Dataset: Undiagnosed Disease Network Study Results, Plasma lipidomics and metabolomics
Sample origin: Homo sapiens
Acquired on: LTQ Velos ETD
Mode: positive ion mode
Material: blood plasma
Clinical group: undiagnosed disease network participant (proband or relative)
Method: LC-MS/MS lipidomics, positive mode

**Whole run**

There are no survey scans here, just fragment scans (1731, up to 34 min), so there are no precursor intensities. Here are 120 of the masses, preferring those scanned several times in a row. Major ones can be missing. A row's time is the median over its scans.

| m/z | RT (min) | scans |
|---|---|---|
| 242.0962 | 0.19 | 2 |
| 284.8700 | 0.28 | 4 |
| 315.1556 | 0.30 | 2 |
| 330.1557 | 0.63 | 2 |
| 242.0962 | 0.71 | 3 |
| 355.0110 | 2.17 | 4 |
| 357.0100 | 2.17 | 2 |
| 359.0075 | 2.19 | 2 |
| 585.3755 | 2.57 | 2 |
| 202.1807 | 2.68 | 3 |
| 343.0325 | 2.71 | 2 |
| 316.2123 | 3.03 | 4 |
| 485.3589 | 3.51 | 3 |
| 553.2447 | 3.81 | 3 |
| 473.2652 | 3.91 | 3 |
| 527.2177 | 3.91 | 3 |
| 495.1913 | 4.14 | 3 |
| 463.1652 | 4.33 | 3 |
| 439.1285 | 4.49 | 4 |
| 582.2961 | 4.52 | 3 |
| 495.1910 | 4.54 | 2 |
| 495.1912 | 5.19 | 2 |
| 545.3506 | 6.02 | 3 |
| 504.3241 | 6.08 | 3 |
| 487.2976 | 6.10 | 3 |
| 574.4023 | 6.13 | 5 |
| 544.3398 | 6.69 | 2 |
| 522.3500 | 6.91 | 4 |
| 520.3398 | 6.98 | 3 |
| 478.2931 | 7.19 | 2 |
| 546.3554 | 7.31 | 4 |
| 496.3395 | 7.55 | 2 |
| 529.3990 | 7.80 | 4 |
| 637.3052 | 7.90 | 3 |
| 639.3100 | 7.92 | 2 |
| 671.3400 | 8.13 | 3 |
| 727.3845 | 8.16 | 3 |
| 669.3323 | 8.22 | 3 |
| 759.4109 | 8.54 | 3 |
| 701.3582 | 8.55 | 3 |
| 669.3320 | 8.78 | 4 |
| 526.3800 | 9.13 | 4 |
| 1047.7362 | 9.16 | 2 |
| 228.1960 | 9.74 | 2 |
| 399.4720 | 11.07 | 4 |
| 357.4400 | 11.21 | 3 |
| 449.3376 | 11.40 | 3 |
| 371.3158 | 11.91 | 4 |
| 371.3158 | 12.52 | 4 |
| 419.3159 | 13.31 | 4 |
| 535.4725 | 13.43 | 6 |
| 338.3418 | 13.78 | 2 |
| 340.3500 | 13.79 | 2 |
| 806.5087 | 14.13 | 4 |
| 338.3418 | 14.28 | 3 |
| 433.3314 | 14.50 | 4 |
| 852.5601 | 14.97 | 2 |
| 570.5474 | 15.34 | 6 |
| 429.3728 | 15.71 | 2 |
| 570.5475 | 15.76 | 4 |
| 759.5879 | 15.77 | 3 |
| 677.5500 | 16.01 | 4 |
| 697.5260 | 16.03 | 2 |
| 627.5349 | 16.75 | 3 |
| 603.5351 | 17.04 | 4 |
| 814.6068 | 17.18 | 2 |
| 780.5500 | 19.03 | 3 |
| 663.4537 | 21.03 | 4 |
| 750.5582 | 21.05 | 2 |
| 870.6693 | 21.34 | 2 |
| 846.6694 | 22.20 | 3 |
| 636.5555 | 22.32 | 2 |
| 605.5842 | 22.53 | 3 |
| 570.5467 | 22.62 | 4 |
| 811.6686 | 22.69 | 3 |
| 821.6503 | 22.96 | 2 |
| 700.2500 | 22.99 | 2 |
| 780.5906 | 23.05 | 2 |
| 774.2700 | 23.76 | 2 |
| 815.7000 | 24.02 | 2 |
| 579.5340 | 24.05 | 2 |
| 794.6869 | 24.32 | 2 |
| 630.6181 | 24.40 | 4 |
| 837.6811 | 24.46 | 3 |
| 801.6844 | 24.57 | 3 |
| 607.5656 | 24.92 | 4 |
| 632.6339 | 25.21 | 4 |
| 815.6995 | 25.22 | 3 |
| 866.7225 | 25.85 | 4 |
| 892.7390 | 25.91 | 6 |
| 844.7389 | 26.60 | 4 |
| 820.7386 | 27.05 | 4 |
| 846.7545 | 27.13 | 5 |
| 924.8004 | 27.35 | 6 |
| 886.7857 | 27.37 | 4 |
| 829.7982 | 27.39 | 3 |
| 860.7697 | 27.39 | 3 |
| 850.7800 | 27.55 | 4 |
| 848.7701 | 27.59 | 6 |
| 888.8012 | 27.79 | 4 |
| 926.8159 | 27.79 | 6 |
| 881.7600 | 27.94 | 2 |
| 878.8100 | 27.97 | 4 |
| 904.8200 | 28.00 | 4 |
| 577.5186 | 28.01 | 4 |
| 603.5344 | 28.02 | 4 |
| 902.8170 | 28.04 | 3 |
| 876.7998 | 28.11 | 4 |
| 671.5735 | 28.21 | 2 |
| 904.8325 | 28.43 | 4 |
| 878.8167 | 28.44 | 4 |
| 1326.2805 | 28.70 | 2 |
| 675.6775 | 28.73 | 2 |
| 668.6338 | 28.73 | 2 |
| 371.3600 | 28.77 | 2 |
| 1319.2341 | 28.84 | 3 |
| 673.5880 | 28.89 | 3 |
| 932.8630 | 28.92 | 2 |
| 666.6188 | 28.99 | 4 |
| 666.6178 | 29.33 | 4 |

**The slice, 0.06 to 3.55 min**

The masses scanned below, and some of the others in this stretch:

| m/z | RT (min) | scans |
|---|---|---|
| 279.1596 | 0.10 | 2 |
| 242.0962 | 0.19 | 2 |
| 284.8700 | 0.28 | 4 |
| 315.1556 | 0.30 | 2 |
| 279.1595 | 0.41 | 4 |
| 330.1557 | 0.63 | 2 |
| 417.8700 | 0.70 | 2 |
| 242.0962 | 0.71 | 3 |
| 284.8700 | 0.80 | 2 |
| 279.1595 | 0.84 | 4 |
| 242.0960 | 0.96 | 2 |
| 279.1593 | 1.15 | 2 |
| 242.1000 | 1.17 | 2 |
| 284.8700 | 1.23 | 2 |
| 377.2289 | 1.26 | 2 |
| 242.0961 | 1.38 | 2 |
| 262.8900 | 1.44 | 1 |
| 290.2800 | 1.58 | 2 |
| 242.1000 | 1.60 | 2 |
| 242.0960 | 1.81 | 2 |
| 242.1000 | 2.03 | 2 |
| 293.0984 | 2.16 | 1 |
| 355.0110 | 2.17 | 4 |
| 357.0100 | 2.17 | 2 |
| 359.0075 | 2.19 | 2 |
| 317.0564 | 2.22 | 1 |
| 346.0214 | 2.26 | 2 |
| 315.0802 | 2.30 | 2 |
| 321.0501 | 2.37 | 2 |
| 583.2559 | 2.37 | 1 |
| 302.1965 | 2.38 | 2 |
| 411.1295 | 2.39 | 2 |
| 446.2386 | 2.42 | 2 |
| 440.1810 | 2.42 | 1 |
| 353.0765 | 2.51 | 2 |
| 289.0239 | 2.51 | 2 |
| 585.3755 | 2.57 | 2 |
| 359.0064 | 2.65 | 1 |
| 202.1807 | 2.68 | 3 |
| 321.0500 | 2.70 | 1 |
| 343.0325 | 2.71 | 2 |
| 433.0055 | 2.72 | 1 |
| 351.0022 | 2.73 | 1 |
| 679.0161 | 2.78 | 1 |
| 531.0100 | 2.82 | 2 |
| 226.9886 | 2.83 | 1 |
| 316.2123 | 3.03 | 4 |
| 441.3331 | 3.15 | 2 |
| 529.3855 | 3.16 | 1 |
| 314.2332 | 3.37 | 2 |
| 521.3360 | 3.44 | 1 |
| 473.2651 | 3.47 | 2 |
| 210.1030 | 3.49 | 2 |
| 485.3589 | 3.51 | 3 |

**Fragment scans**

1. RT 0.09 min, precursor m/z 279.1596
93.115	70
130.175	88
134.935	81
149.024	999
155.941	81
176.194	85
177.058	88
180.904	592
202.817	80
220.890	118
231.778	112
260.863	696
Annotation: The ion is C16H23O4+. A better scan would help confirm this.

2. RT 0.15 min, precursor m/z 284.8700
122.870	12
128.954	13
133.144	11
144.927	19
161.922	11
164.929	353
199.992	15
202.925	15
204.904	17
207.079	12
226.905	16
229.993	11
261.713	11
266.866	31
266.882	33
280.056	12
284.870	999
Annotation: Likely inorganic or metal-containing ion.

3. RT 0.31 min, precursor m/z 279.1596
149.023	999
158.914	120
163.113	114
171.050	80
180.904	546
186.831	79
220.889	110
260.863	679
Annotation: The ion is C16H23O4+. A better scan would help confirm this.

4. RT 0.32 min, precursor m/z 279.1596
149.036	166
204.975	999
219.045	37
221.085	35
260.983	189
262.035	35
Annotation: Tentative composition C16H23O4+. A better scan would help confirm this. Much of the strong signal is not assigned to this ion.

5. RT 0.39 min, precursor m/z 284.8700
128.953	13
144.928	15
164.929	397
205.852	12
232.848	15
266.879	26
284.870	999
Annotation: Likely inorganic or metal-containing ion.

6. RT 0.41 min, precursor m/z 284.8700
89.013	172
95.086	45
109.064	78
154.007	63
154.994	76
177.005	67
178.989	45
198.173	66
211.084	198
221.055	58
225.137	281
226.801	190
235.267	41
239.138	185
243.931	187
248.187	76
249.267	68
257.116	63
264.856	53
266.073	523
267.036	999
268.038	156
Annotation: Likely inorganic or metal-containing ion. A better scan would help confirm this.

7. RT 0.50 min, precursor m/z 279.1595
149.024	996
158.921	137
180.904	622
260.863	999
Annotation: Tentative composition C16H23O4+.

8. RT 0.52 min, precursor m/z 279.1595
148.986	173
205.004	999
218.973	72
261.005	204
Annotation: Tentative composition C16H23O4+. A better scan would help confirm this. Much of the strong signal is not assigned to this ion.

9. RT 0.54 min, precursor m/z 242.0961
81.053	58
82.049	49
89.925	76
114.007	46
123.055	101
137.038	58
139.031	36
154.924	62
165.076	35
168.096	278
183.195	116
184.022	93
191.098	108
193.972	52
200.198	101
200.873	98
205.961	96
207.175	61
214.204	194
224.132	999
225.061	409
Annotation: Precursor loses C2H2O3 to 168.096. By mass alone: 123.055 C6H7N2O+.

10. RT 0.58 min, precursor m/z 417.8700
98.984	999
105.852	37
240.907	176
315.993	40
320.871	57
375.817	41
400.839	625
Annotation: Likely inorganic or metal-containing ion.

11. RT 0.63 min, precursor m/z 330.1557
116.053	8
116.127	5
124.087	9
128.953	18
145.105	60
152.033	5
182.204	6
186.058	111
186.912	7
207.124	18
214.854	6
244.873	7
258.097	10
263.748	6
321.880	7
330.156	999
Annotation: Ranked ion formulas (unconfirmed): C16H28NO2S2+, score 0.70. The first would be C16H27NO2S2 as [M+H]+. Assuming C16H28NO2S2+: peaks explained: 258.097 C12H20NOS2+, 207.124 C10H23S2+, 186.058 C8H12NO2S+, 145.105 C8H17S+, 116.053 C5H10NS+.

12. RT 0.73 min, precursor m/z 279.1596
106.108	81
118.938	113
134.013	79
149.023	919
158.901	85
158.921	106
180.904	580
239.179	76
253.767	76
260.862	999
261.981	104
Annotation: The ion is C16H23O4+. A better scan would help confirm this.

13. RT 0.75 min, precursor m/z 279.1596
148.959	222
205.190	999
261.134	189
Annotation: Tentative composition C16H23O4+. A better scan would help confirm this. Much of the strong signal is not assigned to this ion.

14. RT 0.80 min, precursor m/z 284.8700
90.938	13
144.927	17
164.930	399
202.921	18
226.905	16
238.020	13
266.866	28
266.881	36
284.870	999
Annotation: Likely inorganic or metal-containing ion.

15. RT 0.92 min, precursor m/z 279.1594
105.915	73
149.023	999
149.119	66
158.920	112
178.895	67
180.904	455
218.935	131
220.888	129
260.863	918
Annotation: The ion is C16H23O4+. A better scan would help confirm this.

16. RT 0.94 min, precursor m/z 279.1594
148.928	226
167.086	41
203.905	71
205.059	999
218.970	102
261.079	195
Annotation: Tentative composition C16H23O4+. A better scan would help confirm this. Much of the strong signal is not assigned to this ion.

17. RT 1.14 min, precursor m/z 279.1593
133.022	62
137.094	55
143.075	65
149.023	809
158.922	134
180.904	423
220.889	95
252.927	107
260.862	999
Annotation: The ion is C16H23O4+. A better scan would help confirm this.

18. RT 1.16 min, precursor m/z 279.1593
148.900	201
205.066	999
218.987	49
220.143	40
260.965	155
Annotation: The ion is C16H23O4+. A better scan would help confirm this. Much of the strong signal is not assigned to this ion.

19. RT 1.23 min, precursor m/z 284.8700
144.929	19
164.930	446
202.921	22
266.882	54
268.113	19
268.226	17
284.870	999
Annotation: Likely inorganic or metal-containing ion.

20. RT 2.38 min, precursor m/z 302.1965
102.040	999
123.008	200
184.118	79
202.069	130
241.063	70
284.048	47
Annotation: The ion is C15H28NO5+. A better scan would help confirm this. Much of the strong signal is not assigned to this ion.

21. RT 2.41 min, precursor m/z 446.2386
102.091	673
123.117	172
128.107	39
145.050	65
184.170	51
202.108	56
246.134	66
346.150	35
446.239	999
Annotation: Tentative composition C21H36NO9+.
Annotated peaks:
- 446.239 = C21H36NO9+ (precursor)
- 346.150 = C15H24NO8+
- 246.134 = C11H20NO5+
- 202.108 = C9H16NO4+
- 184.170 = C11H22NO+
- 145.050 = C6H9O4+
- 128.107 = C7H14NO+
- 123.117 = C9H15+
- 102.091 = C5H12NO+

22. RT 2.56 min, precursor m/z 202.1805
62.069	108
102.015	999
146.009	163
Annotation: Tentative composition C11H24NO2+. Much of the strong signal is not assigned to this ion.

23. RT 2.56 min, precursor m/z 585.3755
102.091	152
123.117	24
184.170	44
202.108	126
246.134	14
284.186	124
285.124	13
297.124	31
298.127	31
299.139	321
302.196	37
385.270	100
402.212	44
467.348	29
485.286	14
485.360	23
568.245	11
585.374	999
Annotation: By mass alone: 123.117 C9H15+, 102.091 C5H12NO+. Ranked ion formulas (unconfirmed): C30H53N2O9+, score 0.12.

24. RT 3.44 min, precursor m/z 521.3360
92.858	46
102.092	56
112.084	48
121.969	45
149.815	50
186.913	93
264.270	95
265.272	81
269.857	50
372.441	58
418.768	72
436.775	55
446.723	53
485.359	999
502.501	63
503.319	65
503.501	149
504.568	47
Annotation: Precursor loses HCl to 485.359. By mass alone: 102.092 C5H12NO+.

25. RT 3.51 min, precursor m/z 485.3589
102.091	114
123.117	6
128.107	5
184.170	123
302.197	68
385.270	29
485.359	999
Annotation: Likely formula C26H48N2O6 ([M+H]+, ion C26H49N2O6+).
Annotated peaks:
- 485.359 = C26H49N2O6+ (precursor)
- 385.270 = C20H37N2O5+
- 302.197 = C15H28NO5+
- 184.170 = C11H22NO+
- 128.107 = C7H14NO+
- 123.117 = C9H15+
- 102.091 = C5H12NO+
Candidates for C26H48N2O6 [M+H]+, with the chance of each:
- CC1(C)CC(OC(=O)CCC(=O)OC2CC(C)(C)N(CCO)C(C)(C)C2)CC(C)(C)N1CCO: 49%
- CCON1C(C)(C)CC(OC(=O)CCC(=O)OC2CC(C)(C)N(OCC)C(C)(C)C2)CC1(C)C: 5%
- none of these: 46%

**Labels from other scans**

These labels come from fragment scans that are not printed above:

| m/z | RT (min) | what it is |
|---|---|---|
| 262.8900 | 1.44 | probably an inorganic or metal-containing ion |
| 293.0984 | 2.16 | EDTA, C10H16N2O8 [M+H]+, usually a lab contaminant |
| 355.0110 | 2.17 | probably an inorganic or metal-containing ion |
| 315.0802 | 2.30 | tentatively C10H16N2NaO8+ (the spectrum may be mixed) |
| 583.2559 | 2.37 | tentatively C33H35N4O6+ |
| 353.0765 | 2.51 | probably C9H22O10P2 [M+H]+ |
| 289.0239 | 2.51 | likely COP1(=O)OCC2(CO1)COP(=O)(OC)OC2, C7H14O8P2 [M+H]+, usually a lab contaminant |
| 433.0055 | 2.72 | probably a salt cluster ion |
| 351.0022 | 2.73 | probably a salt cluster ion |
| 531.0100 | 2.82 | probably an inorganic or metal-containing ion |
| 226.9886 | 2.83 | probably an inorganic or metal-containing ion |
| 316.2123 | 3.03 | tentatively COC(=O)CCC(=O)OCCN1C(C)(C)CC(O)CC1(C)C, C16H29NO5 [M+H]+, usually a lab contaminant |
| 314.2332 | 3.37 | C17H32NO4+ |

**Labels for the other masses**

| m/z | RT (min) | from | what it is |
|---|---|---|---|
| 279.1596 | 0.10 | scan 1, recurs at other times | probably C16H23O4+ (perhaps background, or a peak's tail) |
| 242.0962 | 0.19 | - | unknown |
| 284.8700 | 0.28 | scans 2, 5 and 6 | probably an inorganic or metal-containing ion |
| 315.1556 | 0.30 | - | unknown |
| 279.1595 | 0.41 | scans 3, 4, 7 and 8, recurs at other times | probably C16H23O4+ (perhaps background, or a peak's tail) |
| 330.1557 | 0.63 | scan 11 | unknown |
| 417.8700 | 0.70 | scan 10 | probably an inorganic or metal-containing ion |
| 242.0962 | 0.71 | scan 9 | unknown |
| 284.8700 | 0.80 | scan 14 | probably an inorganic or metal-containing ion |
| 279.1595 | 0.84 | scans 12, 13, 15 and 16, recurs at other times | probably C16H23O4+ (perhaps background, or a peak's tail) |
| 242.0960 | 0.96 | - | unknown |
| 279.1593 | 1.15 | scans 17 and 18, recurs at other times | probably C16H23O4+ (perhaps background, or a peak's tail) |
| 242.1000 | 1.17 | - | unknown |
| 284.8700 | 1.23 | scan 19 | probably an inorganic or metal-containing ion |
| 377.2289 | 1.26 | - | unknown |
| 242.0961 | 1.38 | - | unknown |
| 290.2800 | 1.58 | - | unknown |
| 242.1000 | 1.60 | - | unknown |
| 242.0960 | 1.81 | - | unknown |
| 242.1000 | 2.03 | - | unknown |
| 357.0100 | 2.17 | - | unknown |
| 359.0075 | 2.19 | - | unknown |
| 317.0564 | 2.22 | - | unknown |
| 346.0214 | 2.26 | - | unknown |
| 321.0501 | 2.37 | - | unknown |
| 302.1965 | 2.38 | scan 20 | probably C15H28NO5+ (the spectrum may be mixed) |
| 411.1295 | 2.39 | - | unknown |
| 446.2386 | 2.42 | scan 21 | tentatively C21H36NO9+ |
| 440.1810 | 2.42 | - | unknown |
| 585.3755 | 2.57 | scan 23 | unknown |
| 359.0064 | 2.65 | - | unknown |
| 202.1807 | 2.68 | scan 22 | tentatively C11H24NO2+ (the spectrum may be mixed) |
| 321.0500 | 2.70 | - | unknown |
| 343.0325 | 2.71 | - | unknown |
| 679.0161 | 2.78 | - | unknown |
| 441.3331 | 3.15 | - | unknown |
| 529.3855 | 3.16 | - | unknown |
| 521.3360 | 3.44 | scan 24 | unknown |
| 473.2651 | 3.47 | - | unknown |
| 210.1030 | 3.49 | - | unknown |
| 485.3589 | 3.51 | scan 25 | probably C26H48N2O6 [M+H]+ |